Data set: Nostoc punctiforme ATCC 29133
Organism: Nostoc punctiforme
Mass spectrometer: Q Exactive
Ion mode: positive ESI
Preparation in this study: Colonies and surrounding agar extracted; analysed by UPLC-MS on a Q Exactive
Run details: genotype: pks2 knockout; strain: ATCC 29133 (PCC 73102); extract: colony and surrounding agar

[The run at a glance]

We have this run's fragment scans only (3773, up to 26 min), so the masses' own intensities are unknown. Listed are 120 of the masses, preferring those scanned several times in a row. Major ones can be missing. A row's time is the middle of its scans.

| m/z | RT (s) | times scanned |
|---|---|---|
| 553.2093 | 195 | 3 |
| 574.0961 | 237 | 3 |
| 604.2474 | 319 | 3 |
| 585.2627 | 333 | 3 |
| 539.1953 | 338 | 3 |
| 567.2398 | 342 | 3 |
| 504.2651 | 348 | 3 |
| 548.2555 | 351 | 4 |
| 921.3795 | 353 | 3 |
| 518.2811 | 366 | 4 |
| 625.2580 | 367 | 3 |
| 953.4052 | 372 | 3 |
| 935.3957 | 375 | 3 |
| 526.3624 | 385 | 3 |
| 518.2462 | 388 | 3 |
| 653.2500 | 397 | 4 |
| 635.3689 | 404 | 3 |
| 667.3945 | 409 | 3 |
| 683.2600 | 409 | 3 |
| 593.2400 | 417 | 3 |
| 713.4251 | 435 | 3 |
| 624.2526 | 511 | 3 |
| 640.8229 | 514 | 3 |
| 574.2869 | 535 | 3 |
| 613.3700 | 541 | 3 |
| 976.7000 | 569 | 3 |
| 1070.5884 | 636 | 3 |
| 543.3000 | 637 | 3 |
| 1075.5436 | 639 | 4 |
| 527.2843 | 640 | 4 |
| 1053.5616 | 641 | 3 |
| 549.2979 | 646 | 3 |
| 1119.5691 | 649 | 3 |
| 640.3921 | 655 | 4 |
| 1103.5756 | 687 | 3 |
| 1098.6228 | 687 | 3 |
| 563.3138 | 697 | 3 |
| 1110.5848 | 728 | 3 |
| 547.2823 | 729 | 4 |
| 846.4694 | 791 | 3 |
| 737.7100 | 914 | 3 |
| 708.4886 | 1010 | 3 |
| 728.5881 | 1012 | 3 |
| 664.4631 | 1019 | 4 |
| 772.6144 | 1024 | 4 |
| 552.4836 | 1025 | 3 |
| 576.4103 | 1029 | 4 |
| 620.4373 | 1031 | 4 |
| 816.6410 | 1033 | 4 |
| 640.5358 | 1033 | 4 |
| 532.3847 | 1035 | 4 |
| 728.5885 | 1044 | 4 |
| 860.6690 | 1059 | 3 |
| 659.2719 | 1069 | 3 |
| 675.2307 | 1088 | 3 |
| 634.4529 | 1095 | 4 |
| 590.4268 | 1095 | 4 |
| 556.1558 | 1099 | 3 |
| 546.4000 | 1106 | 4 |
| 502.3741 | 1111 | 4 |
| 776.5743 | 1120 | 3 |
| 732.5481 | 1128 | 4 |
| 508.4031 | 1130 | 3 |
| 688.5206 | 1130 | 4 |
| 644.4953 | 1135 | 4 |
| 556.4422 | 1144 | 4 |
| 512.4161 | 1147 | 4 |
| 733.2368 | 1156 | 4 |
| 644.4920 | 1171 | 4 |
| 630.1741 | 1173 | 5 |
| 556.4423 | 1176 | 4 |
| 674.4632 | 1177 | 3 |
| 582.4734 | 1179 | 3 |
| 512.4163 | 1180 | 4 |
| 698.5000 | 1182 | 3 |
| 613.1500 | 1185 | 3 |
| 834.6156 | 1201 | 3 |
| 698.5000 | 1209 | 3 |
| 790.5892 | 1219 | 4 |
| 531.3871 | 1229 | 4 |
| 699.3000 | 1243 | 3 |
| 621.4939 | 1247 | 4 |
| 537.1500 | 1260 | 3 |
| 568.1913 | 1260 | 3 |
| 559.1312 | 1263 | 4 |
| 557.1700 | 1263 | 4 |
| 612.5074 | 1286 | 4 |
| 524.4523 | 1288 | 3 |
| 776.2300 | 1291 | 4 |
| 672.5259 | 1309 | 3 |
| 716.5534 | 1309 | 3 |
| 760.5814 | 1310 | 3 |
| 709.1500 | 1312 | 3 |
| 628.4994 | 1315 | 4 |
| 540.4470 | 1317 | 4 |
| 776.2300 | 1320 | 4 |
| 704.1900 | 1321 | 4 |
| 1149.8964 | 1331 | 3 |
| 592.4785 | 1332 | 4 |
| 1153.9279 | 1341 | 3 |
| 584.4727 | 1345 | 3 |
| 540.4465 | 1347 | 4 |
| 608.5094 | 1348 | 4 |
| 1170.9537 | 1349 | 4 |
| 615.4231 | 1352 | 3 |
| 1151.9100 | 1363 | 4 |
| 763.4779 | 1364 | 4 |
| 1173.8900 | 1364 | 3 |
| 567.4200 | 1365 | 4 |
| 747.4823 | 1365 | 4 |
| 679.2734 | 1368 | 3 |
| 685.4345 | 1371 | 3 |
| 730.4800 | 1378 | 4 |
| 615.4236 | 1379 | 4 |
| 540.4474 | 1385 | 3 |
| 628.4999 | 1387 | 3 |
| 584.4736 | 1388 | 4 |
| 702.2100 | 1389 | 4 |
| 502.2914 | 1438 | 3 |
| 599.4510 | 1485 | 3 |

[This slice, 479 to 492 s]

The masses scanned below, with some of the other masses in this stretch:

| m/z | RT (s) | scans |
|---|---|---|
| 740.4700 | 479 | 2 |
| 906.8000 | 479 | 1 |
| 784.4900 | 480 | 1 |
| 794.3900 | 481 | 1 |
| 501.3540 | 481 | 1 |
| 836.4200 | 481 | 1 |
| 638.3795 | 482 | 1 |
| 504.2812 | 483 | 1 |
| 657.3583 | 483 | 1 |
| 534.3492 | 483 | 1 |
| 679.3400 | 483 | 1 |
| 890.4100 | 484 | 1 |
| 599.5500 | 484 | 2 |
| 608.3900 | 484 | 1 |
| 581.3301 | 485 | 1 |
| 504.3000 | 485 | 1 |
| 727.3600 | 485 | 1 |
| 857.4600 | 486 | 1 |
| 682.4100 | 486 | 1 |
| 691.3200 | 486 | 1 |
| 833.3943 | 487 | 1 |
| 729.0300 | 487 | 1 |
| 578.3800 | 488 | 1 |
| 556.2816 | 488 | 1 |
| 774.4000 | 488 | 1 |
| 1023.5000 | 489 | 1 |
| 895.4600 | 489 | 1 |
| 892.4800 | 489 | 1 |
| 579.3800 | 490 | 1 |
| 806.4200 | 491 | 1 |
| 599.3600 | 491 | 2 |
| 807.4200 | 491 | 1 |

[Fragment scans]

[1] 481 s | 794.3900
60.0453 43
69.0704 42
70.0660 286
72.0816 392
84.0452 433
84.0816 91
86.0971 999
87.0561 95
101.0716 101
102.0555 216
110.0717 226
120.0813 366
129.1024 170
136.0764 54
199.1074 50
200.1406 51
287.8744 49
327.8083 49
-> Small ions: 120.0813 C8H10N+, 102.0555 C4H8NO2+, 101.0716 C4H9N2O+, 87.0561 C3H7N2O+, 86.0971 C5H12N+, 84.0816 C5H10N+, 84.0452 C4H6NO+, 72.0816 C4H10N+, 70.0660 C4H8N+.

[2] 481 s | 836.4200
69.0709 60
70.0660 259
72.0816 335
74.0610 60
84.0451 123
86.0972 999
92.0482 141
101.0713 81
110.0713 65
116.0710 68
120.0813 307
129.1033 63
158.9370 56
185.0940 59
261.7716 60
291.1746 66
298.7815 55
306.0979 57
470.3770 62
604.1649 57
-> Small ions: 129.1033 C6H13N2O+, 120.0813 C8H10N+, 116.0710 C5H10NO2+, 110.0713 C5H8N3+, 101.0713 C4H9N2O+, 86.0972 C5H12N+, 84.0451 C4H6NO+, 74.0610 C3H8NO+, 72.0816 C4H10N+, 70.0660 C4H8N+, 69.0709 C5H9+.

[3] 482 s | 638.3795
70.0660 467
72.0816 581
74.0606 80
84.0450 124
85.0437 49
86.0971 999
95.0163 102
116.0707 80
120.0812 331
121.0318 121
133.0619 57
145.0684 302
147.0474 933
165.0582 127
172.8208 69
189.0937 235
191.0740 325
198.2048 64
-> Small ions: 120.0812 C8H10N+, 116.0707 C5H10NO2+, 86.0971 C5H12N+, 84.0450 C4H6NO+, 74.0606 C3H8NO+, 72.0816 C4H10N+, 70.0660 C4H8N+.

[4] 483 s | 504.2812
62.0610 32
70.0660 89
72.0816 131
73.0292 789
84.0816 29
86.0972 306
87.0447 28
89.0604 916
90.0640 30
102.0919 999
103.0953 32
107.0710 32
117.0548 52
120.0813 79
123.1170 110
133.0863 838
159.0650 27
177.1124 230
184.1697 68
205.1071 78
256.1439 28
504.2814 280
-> Best ion formula, uncertain: C25H38N5O6+. This spectrum alone may not be enough to confirm it. (p = 0.53).
Peak formulas, by exact mass:
504.2814 = C25H38N5O6+ precursor
205.1071 = C9H17O5+
184.1697 = C11H22NO+
123.1170 = C9H15+
120.0813 = C8H10N+
117.0548 = C5H9O3+
102.0919 = C5H12NO+
86.0972 = C5H12N+
73.0292 = C3H5O2+
72.0816 = C4H10N+
70.0660 = C4H8N+
Structure candidates for C25H37N5O6 [M+H]+, most likely first:
O=C(O)C1CCCN1C(=O)C1CCCN1C(=O)C1CCCN1C(=O)C1CCCN1C(=O)C1CCCN1 (0.34)
none of these (0.66)

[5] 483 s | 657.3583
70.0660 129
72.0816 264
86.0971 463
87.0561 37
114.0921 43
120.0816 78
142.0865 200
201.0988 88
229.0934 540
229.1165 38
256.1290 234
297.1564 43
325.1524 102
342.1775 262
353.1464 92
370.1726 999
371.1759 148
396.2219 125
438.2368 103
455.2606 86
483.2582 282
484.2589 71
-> Small ions: 120.0816 C8H10N+, 86.0971 C5H12N+, 72.0816 C4H10N+, 70.0660 C4H8N+.

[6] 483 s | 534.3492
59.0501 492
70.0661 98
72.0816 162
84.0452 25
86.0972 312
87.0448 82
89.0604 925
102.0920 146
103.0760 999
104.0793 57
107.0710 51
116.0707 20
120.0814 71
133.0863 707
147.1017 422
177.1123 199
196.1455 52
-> Composition C23H52NO12+; not identified further. (p = 0.99).
Peak formulas, by exact mass:
177.1123 = C8H17O4+
147.1017 = C7H15O3+
133.0863 = C6H13O3+
107.0710 = C4H11O3+
103.0760 = C5H11O2+
89.0604 = C4H9O2+
87.0448 = C4H7O2+
59.0501 = C3H7O+

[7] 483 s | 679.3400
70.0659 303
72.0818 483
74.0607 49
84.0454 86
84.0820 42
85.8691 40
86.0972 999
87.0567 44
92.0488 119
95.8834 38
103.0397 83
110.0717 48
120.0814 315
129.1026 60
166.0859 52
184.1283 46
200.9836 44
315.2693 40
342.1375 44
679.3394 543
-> Small ions: 120.0814 C8H10N+, 103.0397 C4H7O3+, 86.0972 C5H12N+, 84.0454 C4H6NO+, 72.0818 C4H10N+, 70.0659 C4H8N+.

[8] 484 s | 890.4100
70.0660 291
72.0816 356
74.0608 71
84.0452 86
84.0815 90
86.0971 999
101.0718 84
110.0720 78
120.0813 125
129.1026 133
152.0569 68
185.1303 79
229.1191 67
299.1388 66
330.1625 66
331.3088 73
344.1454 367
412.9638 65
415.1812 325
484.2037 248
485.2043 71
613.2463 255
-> Small ions: 120.0813 C8H10N+, 101.0718 C4H9N2O+, 86.0971 C5H12N+, 84.0815 C5H10N+, 84.0452 C4H6NO+, 74.0608 C3H8NO+, 72.0816 C4H10N+, 70.0660 C4H8N+.

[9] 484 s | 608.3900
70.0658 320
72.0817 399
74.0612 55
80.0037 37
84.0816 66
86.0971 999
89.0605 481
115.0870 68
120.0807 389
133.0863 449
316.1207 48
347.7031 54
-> Best ion formula, uncertain: C26H58NO14+. (p = 0.78).
Peak formulas, by exact mass:
133.0863 = C6H13O3+
89.0605 = C4H9O2+

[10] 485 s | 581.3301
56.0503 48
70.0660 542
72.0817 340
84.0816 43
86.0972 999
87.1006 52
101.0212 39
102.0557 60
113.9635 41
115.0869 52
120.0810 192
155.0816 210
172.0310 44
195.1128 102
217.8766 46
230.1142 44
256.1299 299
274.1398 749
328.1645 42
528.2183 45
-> Small ions: 120.0810 C8H10N+, 115.0869 C5H11N2O+, 102.0557 C4H8NO2+, 86.0972 C5H12N+, 72.0817 C4H10N+, 70.0660 C4H8N+.

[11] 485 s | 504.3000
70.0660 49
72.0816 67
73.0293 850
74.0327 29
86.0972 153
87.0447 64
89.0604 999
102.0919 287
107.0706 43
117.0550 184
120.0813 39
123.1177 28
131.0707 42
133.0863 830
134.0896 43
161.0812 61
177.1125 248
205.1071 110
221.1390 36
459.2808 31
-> Composition C21H46NO12+; not identified further. (p = 0.97). Likely class: Carboxylic acids and derivatives.
Peak formulas, by exact mass:
205.1071 = C9H17O5+
177.1125 = C8H17O4+
161.0812 = C7H13O4+
133.0863 = C6H13O3+
131.0707 = C6H11O3+
117.0550 = C5H9O3+
107.0706 = C4H11O3+
89.0604 = C4H9O2+
87.0447 = C4H7O2+
73.0293 = C3H5O2+

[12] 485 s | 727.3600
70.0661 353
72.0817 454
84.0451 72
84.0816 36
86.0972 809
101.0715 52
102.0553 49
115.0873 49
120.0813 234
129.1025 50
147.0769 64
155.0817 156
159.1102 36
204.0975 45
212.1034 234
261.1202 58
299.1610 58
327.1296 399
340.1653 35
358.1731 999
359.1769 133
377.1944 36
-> Small ions: 147.0769 C5H11N2O3+, 120.0813 C8H10N+, 101.0715 C4H9N2O+, 86.0972 C5H12N+, 84.0451 C4H6NO+, 72.0817 C4H10N+, 70.0661 C4H8N+.

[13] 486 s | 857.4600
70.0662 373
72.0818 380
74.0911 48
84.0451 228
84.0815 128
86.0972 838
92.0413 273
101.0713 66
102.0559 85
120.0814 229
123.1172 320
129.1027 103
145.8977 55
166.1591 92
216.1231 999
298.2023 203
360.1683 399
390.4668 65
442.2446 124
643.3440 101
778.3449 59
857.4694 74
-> Small ions: 123.1172 C9H15+, 120.0814 C8H10N+, 102.0559 C4H8NO2+, 101.0713 C4H9N2O+, 86.0972 C5H12N+, 84.0815 C5H10N+, 84.0451 C4H6NO+, 72.0818 C4H10N+, 70.0662 C4H8N+.

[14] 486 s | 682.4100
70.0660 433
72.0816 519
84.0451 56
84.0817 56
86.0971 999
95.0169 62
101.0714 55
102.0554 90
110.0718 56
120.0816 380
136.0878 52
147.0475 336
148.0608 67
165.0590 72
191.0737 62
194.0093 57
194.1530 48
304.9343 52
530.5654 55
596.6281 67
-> Small ions: 120.0816 C8H10N+, 102.0554 C4H8NO2+, 101.0714 C4H9N2O+, 86.0971 C5H12N+, 84.0817 C5H10N+, 84.0451 C4H6NO+, 72.0816 C4H10N+, 70.0660 C4H8N+.

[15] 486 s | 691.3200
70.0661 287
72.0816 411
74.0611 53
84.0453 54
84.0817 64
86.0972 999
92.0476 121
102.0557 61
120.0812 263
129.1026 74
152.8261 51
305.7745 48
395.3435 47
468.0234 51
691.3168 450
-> Small ions: 120.0812 C8H10N+, 102.0557 C4H8NO2+, 86.0972 C5H12N+, 84.0817 C5H10N+, 84.0453 C4H6NO+, 74.0611 C3H8NO+, 72.0816 C4H10N+, 70.0661 C4H8N+.

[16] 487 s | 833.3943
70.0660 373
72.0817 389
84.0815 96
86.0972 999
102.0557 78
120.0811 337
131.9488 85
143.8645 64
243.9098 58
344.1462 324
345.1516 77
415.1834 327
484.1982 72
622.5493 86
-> Small ions: 120.0811 C8H10N+, 102.0557 C4H8NO2+, 86.0972 C5H12N+, 84.0815 C5H10N+, 72.0817 C4H10N+, 70.0660 C4H8N+.

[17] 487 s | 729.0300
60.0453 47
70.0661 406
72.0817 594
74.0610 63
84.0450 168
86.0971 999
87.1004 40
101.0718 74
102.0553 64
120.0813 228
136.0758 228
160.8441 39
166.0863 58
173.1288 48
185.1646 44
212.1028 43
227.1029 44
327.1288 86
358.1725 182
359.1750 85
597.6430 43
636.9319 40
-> Small ions: 120.0813 C8H10N+, 102.0553 C4H8NO2+, 101.0718 C4H9N2O+, 86.0971 C5H12N+, 84.0450 C4H6NO+, 74.0610 C3H8NO+, 72.0817 C4H10N+, 70.0661 C4H8N+.

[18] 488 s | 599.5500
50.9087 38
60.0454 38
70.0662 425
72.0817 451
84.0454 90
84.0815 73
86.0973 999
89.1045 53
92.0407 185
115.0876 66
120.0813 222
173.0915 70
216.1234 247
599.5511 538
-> Tentative formulas, best first: C39H71N2O2+ 0.77. Under C39H71N2O2+: fragments: 120.0813 C8H10N+, 115.0876 C5H11N2O+, 86.0973 C5H12N+, 84.0815 C5H10N+, 84.0454 C4H6NO+, 72.0817 C4H10N+, 70.0662 C4H8N+.

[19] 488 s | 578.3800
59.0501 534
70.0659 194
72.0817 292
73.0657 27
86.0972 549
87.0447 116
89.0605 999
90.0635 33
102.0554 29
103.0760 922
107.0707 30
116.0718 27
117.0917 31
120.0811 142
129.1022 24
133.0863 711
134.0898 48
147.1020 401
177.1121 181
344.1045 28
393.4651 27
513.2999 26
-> Composition C25H56NO13+; not identified further. (p = 0.99).
Peak formulas, by exact mass:
177.1121 = C8H17O4+
147.1020 = C7H15O3+
133.0863 = C6H13O3+
103.0760 = C5H11O2+
89.0605 = C4H9O2+
87.0447 = C4H7O2+
59.0501 = C3H7O+

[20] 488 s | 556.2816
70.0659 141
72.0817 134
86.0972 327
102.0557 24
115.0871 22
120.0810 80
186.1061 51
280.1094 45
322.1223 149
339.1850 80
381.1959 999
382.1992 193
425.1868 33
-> Small ions: 120.0810 C8H10N+, 86.0972 C5H12N+, 72.0817 C4H10N+, 70.0659 C4H8N+.

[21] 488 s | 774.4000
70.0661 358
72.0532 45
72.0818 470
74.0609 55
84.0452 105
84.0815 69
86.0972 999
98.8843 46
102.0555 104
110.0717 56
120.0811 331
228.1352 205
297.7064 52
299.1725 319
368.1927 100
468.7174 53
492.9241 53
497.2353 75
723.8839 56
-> Small ions: 120.0811 C8H10N+, 102.0555 C4H8NO2+, 86.0972 C5H12N+, 84.0815 C5H10N+, 84.0452 C4H6NO+, 74.0609 C3H8NO+, 72.0818 C4H10N+, 70.0661 C4H8N+.

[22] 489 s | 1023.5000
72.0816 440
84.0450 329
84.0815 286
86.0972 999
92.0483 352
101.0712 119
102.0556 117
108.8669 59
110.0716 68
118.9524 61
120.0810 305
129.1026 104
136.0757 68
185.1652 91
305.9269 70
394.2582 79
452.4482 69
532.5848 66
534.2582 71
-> Small ions: 120.0810 C8H10N+, 102.0556 C4H8NO2+, 101.0712 C4H9N2O+, 86.0972 C5H12N+, 84.0815 C5H10N+, 84.0450 C4H6NO+, 72.0816 C4H10N+.

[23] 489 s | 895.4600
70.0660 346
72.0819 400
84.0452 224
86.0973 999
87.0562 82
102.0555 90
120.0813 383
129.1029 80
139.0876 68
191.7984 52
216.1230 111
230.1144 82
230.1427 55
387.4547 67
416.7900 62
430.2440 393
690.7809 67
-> Small ions: 120.0813 C8H10N+, 102.0555 C4H8NO2+, 87.0562 C3H7N2O+, 86.0973 C5H12N+, 84.0452 C4H6NO+, 72.0819 C4H10N+, 70.0660 C4H8N+.

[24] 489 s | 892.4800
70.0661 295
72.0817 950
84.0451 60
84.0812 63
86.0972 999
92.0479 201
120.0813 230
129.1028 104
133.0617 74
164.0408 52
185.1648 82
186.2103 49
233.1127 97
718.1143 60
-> Small ions: 120.0813 C8H10N+, 86.0972 C5H12N+, 84.0812 C5H10N+, 84.0451 C4H6NO+, 72.0817 C4H10N+, 70.0661 C4H8N+.

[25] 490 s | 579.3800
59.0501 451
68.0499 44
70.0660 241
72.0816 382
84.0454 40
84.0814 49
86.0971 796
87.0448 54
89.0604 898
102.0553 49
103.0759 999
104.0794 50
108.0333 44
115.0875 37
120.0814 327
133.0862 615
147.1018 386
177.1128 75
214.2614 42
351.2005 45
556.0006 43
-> Best ion formula, uncertain: C25H56NO13+. What was isolated is the M+1 isotope of that ion. (p = 0.84)

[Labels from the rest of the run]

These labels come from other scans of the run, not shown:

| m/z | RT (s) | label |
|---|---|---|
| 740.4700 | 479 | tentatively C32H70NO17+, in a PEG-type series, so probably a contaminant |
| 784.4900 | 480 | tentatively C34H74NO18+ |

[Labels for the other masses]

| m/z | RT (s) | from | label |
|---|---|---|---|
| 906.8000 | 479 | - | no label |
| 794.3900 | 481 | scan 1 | no label |
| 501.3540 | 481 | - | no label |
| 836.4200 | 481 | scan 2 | no label |
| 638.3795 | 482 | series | probably an ethoxylated polymer, one of a series 44.026 Da apart in neutral mass |
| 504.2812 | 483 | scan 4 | tentatively C25H38N5O6+ |
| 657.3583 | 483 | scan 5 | no label |
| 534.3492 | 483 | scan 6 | C23H52NO12+ |
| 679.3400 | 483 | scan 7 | no label |
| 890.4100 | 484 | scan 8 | no label |
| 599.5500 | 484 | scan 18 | no label |
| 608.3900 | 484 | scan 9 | tentatively C26H58NO14+, in a PEG-type series, so probably a contaminant |
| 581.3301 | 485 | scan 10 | no label |
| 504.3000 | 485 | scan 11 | C21H46NO12+, in a PEG-type series, so probably a contaminant |
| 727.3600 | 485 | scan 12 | no label |
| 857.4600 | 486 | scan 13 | no label |
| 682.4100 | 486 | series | probably an ethoxylated polymer, one of a series 44.026 Da apart in neutral mass |
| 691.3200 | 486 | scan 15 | no label |
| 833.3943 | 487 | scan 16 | no label |
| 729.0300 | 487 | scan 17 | no label |
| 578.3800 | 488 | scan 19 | C25H56NO13+ |
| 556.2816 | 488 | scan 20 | no label |
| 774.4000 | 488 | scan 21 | no label |
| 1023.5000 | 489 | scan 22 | no label |
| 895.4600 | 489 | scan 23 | no label |
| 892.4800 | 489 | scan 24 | no label |
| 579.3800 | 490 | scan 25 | perhaps an isotope peak of C25H56NO13+ |
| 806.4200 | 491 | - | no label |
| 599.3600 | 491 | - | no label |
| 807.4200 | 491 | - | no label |